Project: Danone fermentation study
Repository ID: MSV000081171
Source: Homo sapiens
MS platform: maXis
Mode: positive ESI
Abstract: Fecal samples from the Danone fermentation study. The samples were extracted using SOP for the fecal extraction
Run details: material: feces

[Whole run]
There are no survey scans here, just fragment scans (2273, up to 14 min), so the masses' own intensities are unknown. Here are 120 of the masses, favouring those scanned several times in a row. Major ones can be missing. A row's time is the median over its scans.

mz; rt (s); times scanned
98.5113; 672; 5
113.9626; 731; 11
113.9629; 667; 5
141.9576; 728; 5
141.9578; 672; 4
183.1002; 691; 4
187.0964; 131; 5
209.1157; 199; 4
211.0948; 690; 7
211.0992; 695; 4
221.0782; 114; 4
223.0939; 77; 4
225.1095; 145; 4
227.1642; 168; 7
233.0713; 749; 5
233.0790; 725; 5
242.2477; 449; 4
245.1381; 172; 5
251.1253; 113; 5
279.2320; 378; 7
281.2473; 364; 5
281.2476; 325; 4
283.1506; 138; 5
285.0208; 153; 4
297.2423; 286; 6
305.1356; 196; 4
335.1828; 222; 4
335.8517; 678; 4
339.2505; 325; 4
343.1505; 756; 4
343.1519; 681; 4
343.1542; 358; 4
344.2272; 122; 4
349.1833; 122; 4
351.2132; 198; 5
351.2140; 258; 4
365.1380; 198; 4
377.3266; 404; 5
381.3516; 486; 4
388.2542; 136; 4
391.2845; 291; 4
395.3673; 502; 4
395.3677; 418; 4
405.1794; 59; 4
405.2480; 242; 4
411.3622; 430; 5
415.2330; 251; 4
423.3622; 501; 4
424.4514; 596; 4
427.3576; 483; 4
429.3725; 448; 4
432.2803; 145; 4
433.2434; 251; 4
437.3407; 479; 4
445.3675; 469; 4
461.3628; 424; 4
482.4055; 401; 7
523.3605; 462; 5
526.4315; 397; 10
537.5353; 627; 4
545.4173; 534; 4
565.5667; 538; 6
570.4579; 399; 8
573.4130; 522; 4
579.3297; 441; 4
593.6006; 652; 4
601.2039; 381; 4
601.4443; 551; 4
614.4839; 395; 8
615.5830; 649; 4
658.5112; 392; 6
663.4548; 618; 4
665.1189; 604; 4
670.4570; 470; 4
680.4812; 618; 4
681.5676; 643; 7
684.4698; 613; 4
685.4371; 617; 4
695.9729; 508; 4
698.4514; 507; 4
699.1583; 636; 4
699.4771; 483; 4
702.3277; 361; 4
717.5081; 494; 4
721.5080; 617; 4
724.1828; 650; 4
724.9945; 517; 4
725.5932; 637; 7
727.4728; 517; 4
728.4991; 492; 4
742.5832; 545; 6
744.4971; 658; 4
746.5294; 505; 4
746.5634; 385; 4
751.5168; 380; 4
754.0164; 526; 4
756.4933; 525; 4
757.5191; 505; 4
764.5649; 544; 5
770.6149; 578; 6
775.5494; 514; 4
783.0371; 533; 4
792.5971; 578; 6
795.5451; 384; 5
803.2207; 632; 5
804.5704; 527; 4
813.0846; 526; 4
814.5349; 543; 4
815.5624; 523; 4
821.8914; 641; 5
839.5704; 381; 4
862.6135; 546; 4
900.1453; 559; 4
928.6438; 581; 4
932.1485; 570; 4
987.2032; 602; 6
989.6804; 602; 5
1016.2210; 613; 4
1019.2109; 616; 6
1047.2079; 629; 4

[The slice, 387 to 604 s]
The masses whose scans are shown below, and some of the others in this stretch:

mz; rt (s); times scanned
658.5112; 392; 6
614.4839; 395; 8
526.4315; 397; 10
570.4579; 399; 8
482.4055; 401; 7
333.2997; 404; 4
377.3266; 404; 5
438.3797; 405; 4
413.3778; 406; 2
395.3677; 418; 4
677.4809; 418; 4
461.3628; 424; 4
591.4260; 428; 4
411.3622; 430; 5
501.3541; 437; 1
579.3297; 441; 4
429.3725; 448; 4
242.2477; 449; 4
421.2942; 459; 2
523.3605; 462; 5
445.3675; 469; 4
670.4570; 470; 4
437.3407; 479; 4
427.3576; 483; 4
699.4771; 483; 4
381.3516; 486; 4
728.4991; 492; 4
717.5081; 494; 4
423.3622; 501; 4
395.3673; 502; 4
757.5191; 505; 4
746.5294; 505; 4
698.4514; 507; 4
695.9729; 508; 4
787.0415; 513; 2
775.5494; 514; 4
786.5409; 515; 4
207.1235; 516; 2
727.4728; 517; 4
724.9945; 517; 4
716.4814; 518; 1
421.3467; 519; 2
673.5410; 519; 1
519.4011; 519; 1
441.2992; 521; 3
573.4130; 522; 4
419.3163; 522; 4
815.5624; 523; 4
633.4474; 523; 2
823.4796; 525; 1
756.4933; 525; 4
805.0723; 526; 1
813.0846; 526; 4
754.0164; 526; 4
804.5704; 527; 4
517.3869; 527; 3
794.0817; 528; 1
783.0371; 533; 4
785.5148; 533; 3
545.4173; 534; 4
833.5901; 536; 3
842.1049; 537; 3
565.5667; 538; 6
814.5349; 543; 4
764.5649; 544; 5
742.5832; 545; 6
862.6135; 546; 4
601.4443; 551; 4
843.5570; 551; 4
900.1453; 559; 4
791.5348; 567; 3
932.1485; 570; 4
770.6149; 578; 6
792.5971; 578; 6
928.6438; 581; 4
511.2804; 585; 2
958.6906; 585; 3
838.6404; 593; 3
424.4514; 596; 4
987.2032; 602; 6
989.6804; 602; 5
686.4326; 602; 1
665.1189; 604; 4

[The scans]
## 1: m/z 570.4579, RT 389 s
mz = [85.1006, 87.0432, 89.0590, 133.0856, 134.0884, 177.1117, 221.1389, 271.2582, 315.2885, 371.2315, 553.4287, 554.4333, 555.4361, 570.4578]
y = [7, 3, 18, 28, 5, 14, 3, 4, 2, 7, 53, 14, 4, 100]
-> C29H64NO9+; most likely C29H60O9 as [M+NH4]+. No structure assigned.
Annotated peaks:
- 85.1006 C6H13+
- 87.0432 C4H7O2+
- 89.0590 C4H9O2+
- 133.0856 C6H13O3+
- 177.1117 C8H17O4+
- 221.1389 C10H21O5+
- 553.4287 C29H61O9+ loss of NH3
- 570.4578 precursor
Ranked candidates for C29H60O9 [M+NH4]+:
- CCCCCCCCCCCCCOCCOCCOCCOCCOCCOCCOCCOCCO 0.33
- CC(C)CCCCCCCCCCOCCOCCOCCOCCOCCOCCOCCOCCO 0.07
- none of these 0.60

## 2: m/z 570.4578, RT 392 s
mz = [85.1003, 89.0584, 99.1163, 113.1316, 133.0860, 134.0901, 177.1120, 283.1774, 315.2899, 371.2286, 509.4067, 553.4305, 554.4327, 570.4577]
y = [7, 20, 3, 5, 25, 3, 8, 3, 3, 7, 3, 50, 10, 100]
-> C29H64NO9+; most likely C29H60O9 as [M+NH4]+. No structure assigned.
Annotated peaks:
- 85.1003 C6H13+
- 99.1163 C7H15+
- 113.1316 C8H17+
- 133.0860 C6H13O3+
- 177.1120 C8H17O4+
- 371.2286 C16H35O9+
- 509.4067 C27H57O8+ loss of C2H7NO
- 553.4305 C29H61O9+ loss of NH3
- 570.4577 precursor
Ranked candidates for C29H60O9 [M+NH4]+:
- CCCCCCCCCCCCCOCCOCCOCCOCCOCCOCCOCCOCCO 0.33
- CC(C)CCCCCCCCCCOCCOCCOCCOCCOCCOCCOCCOCCO 0.07
- none of these 0.60

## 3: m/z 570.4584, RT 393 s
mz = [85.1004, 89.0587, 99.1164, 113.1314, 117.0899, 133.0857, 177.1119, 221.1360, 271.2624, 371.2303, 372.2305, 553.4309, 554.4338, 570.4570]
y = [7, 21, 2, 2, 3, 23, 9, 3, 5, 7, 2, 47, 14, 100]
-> C29H64NO9+; most likely C29H60O9 as [M+NH4]+. No structure assigned. Class: Organooxygen compounds.
Annotated peaks:
- 85.1004 C6H13+
- 89.0587 C4H9O2+
- 99.1164 C7H15+
- 113.1314 C8H17+
- 117.0899 C6H13O2+
- 133.0857 C6H13O3+
- 177.1119 C8H17O4+
- 271.2624 C17H35O2+
- 553.4309 C29H61O9+ loss of NH3
- 570.4570 precursor
Ranked candidates for C29H60O9 [M+NH4]+:
- CCCCCCCCCCCCCOCCOCCOCCOCCOCCOCCOCCOCCO 0.33
- CC(C)CCCCCCCCCCOCCOCCOCCOCCOCCOCCOCCOCCO 0.07
- none of these 0.60

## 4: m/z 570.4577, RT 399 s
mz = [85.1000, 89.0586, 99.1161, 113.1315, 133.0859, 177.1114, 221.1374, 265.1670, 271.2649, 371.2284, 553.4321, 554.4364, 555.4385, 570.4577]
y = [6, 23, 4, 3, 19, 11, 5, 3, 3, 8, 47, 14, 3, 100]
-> C29H64NO9+; most likely C29H60O9 as [M+NH4]+. No structure assigned.
Annotated peaks:
- 89.0586 C4H9O2+
- 99.1161 C7H15+
- 113.1315 C8H17+
- 133.0859 C6H13O3+
- 177.1114 C8H17O4+
- 221.1374 C10H21O5+
- 371.2284 C16H35O9+
- 553.4321 C29H61O9+ loss of NH3
- 570.4577 precursor
Ranked candidates for C29H60O9 [M+NH4]+:
- CCCCCCCCCCCCCOCCOCCOCCOCCOCCOCCOCCOCCO 0.33
- CC(C)CCCCCCCCCCOCCOCCOCCOCCOCCOCCOCCOCCO 0.07
- none of these 0.60

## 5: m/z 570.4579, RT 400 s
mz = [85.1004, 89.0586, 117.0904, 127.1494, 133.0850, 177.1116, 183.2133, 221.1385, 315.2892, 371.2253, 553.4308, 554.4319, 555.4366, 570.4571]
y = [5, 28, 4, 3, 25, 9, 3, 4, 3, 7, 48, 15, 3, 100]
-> C29H64NO9+; most likely C29H60O9 as [M+NH4]+. No structure assigned.
Annotated peaks:
- 85.1004 C6H13+
- 89.0586 C4H9O2+
- 117.0904 C6H13O2+
- 133.0850 C6H13O3+
- 177.1116 C8H17O4+
- 221.1385 C10H21O5+
- 371.2253 C16H35O9+
- 553.4308 C29H61O9+ loss of NH3
- 570.4571 precursor
Ranked candidates for C29H60O9 [M+NH4]+:
- CCCCCCCCCCCCCOCCOCCOCCOCCOCCOCCOCCOCCO 0.33
- CC(C)CCCCCCCCCCOCCOCCOCCOCCOCCOCCOCCOCCO 0.07
- none of these 0.60

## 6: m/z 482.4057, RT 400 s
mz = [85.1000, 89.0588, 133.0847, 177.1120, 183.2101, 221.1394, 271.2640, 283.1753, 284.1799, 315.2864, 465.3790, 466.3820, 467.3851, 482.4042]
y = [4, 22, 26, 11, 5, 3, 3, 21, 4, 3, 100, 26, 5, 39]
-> The ion is C25H56NO7+. This ion alone may not settle the call.
Annotated peaks:
- 183.2101 C13H27+
- 283.1753 C12H27O7+
- 465.3790 C25H53O7+ loss of NH3
- 482.4042 precursor

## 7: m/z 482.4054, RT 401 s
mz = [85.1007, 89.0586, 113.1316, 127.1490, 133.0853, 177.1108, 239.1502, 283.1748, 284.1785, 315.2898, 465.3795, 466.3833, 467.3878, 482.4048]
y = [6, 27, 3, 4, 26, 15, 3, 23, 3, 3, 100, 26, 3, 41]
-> C25H56NO7+; most likely C25H52O7 as [M+NH4]+. No structure assigned. Class: Organooxygen compounds.
Annotated peaks:
- 85.1007 C6H13+
- 283.1748 C12H27O7+
- 465.3795 C25H53O7+ loss of NH3
Ranked candidates for C25H52O7 [M+NH4]+:
- CCCCCCCCCCCCCOCCOCCOCCOCCOCCOCCO 0.33
- CC(C)CCCCCCCCCCOCCOCCOCCOCCOCCOCCO 0.15
- none of these 0.52

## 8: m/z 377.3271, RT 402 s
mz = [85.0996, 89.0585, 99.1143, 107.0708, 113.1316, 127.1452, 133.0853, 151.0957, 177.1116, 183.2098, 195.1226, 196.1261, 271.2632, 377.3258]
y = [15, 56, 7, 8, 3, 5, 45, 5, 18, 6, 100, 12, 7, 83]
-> C21H45O5+; most likely C21H44O5 as [M+H]+. No structure assigned.
Annotated peaks:
- 107.0708 C4H11O3+
- 151.0957 C6H15O4+
- 183.2098 C13H27+
- 195.1226 C8H19O5+
- 271.2632 C17H35O2+
- 377.3258 precursor
Ranked candidates for C21H44O5 [M+H]+:
- 2-[2-[2-(2-tridecoxyethoxy)ethoxy]ethoxy]ethanol, CCCCCCCCCCCCCOCCOCCOCCOCCO 0.43
- 2-[2-[2-[2-(11-methyldodecoxy)ethoxy]ethoxy]ethoxy]ethanol, CC(C)CCCCCCCCCCOCCOCCOCCOCCO 0.05
- none of these 0.52

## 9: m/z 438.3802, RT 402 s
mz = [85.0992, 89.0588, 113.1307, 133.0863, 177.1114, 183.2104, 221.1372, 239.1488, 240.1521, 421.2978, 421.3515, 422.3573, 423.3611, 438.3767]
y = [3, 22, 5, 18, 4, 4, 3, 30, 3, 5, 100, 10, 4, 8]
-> C23H52NO6+; most likely C23H48O6 as [M+NH4]+. No structure assigned. Class: Organooxygen compounds.
Annotated peaks:
- 239.1488 C10H23O6+
- 421.3515 C23H49O6+ loss of NH3
- 438.3767 precursor
Ranked candidates for C23H48O6 [M+NH4]+:
- 2-[2-[2-[2-(2-tridecoxyethoxy)ethoxy]ethoxy]ethoxy]ethanol, CCCCCCCCCCCCCOCCOCCOCCOCCOCCO 0.37
- CCCCCCCCCCC(C)COCCOCCOCCOCCOCCO (in silico) 0.03
- none of these 0.60

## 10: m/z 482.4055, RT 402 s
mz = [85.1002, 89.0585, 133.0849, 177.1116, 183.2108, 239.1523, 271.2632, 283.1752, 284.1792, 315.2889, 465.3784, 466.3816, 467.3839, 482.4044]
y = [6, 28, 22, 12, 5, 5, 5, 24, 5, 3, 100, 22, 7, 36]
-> C25H56NO7+; most likely C25H52O7 as [M+NH4]+. No structure assigned. Class: Organooxygen compounds.
Annotated peaks:
- 85.1002 C6H13+
- 183.2108 C13H27+
- 283.1752 C12H27O7+
- 465.3784 C25H53O7+ loss of NH3
- 482.4044 precursor
Ranked candidates for C25H52O7 [M+NH4]+:
- CCCCCCCCCCCCCOCCOCCOCCOCCOCCOCCO 0.33
- CC(C)CCCCCCCCCCOCCOCCOCCOCCOCCOCCO 0.15
- none of these 0.52

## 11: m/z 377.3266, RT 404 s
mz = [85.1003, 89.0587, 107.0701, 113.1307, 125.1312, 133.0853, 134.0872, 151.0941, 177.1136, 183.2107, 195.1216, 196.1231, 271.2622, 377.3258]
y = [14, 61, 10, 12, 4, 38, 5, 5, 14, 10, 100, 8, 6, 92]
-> C21H45O5+; most likely C21H44O5 as [M+H]+. No structure assigned. Class: Organooxygen compounds.
Annotated peaks:
- 85.1003 C6H13+
- 107.0701 C4H11O3+
- 183.2107 C13H27+
- 195.1216 C8H19O5+
- 271.2622 C17H35O2+
- 377.3258 precursor
Ranked candidates for C21H44O5 [M+H]+:
- 2-[2-[2-(2-tridecoxyethoxy)ethoxy]ethoxy]ethanol, CCCCCCCCCCCCCOCCOCCOCCOCCO 0.43
- 2-[2-[2-[2-(11-methyldodecoxy)ethoxy]ethoxy]ethoxy]ethanol, CC(C)CCCCCCCCCCOCCOCCOCCOCCO 0.05
- none of these 0.52

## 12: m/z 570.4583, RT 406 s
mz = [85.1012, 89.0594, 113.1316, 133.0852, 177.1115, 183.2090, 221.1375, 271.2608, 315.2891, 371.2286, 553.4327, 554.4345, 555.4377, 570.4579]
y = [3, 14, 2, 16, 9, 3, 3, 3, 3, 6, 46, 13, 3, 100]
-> C29H64NO9+; most likely C29H60O9 as [M+NH4]+. No structure assigned.
Annotated peaks:
- 85.1012 C6H13+
- 89.0594 C4H9O2+
- 113.1316 C8H17+
- 133.0852 C6H13O3+
- 177.1115 C8H17O4+
- 221.1375 C10H21O5+
- 371.2286 C16H35O9+
- 553.4327 C29H61O9+ loss of NH3
Ranked candidates for C29H60O9 [M+NH4]+:
- CCCCCCCCCCCCCOCCOCCOCCOCCOCCOCCOCCOCCO 0.33
- CC(C)CCCCCCCCCCOCCOCCOCCOCCOCCOCCOCCOCCO 0.07
- none of these 0.60

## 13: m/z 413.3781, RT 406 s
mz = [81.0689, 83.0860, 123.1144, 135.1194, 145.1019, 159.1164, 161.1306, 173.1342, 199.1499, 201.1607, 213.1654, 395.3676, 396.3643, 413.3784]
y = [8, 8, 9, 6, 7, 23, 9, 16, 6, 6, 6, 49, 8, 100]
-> The ion is C29H49O+.
Annotated peaks:
- 81.0689 C6H9+
- 83.0860 C6H11+
- 145.1019 C11H13+
- 159.1164 C12H15+
- 395.3676 C29H47+ loss of H2O
- 413.3784 precursor
Ranked candidates for C29H48O [M+H]+:
- CC(C)CCCC(C)C1CCC2C3=CC=C4C(C)(C)C(O)CCC4(C)C3CCC21C 0.13
- CC(C)CCCC(C)C1CCC2C3=CC=C4CCC(O)CCC4(C)C(CCC21C)C3 0.08
- CC(C)CCCC(C)(C)C1(C)CCC2C3=CC=C4CC(O)CCC4(C)C3CCC21C 0.04
- none of these 0.75

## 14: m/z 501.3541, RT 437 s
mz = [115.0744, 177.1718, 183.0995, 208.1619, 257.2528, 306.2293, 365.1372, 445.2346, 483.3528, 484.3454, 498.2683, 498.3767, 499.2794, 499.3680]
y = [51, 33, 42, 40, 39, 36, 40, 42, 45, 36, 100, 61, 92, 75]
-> Tentative composition C29H50NaO5+. This ion alone may not settle the call.

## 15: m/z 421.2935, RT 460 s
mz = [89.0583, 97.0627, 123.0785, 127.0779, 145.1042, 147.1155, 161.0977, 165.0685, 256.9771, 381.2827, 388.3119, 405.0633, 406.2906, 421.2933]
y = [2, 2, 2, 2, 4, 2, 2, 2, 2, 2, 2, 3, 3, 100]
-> Tentative composition C23H42NaO5+. This ion alone may not settle the call.

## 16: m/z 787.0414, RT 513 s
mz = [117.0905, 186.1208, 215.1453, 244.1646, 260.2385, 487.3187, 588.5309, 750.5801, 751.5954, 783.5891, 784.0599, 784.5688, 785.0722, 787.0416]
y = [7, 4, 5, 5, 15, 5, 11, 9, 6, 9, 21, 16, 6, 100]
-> Unassigned.

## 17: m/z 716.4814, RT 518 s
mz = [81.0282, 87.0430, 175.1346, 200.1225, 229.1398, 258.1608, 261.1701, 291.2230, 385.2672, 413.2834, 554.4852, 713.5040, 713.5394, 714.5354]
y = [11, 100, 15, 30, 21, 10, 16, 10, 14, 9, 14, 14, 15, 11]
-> By mass alone: 87.0430 C4H7O2+.

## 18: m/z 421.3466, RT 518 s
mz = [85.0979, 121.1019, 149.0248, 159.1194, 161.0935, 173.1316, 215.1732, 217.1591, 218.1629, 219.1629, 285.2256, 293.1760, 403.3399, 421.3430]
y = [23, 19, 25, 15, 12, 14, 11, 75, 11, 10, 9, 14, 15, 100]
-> By mass alone: 173.1316 C13H17+, 121.1019 C9H13+.

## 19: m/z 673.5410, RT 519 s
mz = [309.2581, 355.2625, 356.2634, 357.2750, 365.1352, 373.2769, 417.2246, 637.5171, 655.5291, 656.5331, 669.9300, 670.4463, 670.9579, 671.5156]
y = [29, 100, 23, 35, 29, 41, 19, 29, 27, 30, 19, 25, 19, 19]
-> The ion is C42H73O6+.

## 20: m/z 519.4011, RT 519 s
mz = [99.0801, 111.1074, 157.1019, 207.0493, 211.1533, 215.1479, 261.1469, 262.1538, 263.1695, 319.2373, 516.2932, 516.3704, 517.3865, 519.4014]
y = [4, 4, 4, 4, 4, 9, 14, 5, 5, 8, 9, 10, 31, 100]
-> Tentative composition C32H55O5+. A better scan would help confirm this.

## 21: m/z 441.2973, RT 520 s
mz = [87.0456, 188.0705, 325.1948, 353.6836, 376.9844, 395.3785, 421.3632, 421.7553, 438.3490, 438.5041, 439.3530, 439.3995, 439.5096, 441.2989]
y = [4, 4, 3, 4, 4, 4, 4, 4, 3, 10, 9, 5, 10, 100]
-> Tentative composition C26H42NaO4+. A better scan would help confirm this.

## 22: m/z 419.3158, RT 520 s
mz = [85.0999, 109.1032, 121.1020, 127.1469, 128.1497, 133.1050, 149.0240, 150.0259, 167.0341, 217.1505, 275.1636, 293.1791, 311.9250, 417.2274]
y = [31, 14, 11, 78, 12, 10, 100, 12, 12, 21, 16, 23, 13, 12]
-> The ion is C26H43O4+.

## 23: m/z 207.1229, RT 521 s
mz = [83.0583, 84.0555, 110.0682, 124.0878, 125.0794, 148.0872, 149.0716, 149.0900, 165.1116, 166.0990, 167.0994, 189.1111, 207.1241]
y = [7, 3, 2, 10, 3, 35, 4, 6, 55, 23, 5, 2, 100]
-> The ion is C10H15N4O+. A better scan would help confirm this.

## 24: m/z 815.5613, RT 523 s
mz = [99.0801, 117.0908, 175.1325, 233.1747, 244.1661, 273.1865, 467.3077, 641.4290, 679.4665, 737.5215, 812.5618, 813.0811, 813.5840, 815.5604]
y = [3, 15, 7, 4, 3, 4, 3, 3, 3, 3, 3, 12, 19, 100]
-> Unassigned.

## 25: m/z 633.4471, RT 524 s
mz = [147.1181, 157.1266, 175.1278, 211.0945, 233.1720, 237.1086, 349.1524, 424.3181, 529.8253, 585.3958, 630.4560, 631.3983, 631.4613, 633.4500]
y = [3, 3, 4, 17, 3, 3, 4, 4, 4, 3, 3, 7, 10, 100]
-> Tentative composition C39H62NaO5+. This ion alone may not settle the call.

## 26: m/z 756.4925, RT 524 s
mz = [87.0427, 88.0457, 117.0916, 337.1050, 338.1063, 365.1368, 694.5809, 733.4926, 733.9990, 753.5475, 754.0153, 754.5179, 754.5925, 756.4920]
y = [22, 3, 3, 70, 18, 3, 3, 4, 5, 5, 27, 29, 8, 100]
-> Tentative composition C40H70NO12+. A better scan would help confirm this.

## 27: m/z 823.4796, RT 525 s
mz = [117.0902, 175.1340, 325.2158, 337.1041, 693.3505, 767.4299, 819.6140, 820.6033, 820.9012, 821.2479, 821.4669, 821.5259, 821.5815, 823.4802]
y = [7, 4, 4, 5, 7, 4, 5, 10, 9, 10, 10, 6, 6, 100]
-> Tentative composition C42H72NaO14+.

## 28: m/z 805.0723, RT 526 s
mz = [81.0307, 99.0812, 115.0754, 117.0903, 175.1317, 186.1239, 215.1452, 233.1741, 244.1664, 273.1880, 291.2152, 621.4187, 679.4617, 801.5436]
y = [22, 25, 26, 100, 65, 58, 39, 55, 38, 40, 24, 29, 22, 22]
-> By mass alone: 115.0754 C6H11O2+, 99.0812 C6H11O+.

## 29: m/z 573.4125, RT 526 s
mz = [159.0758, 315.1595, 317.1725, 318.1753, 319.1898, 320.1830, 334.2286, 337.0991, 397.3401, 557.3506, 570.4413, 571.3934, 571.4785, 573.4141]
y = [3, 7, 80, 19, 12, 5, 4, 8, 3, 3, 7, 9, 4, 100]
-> C33H58NaO6+; most likely C33H58O6 as [M+Na]+. No structure assigned.
Annotated peaks:
- 317.1725 C17H26NaO4+
- 319.1898 C19H27O4+
- 573.4141 precursor

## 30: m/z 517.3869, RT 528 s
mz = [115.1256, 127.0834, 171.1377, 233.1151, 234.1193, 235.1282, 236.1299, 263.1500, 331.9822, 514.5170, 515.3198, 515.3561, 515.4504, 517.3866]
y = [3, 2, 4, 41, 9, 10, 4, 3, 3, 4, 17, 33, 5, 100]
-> The ion is C30H54NaO5+. A better scan would help confirm this.

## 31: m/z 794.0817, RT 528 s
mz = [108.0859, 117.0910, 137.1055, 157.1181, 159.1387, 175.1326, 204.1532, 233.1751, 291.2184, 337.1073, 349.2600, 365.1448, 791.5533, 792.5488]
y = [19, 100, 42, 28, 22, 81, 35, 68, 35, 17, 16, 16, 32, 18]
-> By mass alone: 117.0910 C6H13O2+.

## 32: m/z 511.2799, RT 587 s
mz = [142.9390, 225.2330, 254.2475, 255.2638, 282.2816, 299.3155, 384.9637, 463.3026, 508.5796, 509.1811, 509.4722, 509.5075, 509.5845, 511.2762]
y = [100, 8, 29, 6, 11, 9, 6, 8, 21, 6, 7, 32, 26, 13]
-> Tentative composition C29H39N2O6+. Much of the strong signal is not assigned to this ion.

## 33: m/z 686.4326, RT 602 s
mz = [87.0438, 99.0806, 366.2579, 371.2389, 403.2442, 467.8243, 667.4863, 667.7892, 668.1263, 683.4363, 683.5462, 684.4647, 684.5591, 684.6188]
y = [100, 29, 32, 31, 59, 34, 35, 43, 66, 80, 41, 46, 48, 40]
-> By mass alone: 99.0806 C6H11O+, 87.0438 C4H7O2+.

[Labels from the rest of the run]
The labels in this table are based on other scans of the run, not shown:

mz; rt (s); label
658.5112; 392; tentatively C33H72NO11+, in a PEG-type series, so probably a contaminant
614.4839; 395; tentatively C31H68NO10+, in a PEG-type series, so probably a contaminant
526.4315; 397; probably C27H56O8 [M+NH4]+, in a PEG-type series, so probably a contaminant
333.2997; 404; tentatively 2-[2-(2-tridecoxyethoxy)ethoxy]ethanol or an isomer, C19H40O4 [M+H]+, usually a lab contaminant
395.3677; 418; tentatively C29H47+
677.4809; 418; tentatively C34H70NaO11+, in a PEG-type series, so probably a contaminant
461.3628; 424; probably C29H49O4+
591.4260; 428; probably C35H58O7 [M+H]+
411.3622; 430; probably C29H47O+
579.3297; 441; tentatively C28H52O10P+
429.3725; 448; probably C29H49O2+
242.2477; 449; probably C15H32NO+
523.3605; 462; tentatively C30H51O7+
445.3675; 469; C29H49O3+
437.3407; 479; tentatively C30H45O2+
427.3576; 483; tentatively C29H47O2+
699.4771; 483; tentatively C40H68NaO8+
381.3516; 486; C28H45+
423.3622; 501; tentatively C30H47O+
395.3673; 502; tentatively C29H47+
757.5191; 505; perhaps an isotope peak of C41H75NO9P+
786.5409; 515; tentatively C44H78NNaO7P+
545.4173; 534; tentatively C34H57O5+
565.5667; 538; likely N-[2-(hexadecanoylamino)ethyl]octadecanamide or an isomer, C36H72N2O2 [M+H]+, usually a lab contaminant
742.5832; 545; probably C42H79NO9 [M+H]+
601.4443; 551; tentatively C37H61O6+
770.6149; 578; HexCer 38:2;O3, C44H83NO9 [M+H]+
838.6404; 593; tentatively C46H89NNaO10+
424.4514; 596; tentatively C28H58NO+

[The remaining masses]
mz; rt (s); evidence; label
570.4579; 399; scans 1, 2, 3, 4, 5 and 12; probably C29H60O9 [M+NH4]+, in a PEG-type series, so probably a contaminant
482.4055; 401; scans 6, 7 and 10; probably C25H52O7 [M+NH4]+, in a PEG-type series, so probably a contaminant
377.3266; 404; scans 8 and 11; probably C21H44O5 [M+H]+, in a PEG-type series, so probably a contaminant
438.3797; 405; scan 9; probably C23H48O6 [M+NH4]+, in a PEG-type series, so probably a contaminant
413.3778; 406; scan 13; C29H49O+
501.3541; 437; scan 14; tentatively C29H50NaO5+
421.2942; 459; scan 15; tentatively C23H42NaO5+
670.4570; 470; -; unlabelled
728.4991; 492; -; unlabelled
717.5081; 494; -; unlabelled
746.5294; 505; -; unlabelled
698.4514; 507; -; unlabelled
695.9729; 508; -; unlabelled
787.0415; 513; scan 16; unlabelled
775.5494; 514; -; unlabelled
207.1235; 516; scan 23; probably C10H15N4O+
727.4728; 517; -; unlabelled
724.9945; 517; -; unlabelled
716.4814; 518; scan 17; unlabelled
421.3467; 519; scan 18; unlabelled
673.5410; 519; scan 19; probably C42H73O6+
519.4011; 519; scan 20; tentatively C32H55O5+
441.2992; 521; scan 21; tentatively C26H42NaO4+
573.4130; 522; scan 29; probably C33H58O6 [M+Na]+
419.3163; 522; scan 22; probably C26H43O4+
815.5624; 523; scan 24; unlabelled
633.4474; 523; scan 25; tentatively C39H62NaO5+
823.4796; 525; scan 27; tentatively C42H72NaO14+
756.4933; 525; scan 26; tentatively C40H70NO12+
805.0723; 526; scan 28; unlabelled
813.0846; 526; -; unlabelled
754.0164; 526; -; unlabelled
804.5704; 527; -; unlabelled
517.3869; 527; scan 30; probably C30H54NaO5+
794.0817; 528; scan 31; unlabelled
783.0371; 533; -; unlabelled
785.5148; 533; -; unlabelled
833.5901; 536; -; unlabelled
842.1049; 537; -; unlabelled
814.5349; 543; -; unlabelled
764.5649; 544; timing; probably [M+Na]+ of the molecule that gives 742.5832 (C42H79NO9)
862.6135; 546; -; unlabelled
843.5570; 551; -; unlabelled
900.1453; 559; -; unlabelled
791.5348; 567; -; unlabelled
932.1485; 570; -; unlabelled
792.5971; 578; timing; probably [M+Na]+ of the molecule that gives 770.6149 (HexCer 38:2;O3)
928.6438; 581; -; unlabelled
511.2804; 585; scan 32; tentatively C29H39N2O6+ (the spectrum may be mixed)
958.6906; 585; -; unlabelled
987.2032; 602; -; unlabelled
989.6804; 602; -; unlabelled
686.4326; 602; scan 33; unlabelled
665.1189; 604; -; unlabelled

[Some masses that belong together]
- At 545 s, 2 masses probably come from one molecule, C42H79NO9: 742.5832 [M+H]+ and 764.5649 [M+Na]+.
- At 578 s, 2 masses probably come from one molecule, HexCer 38:2;O3 (C44H83NO9): 770.6149 [M+H]+ and 792.5971 [M+Na]+.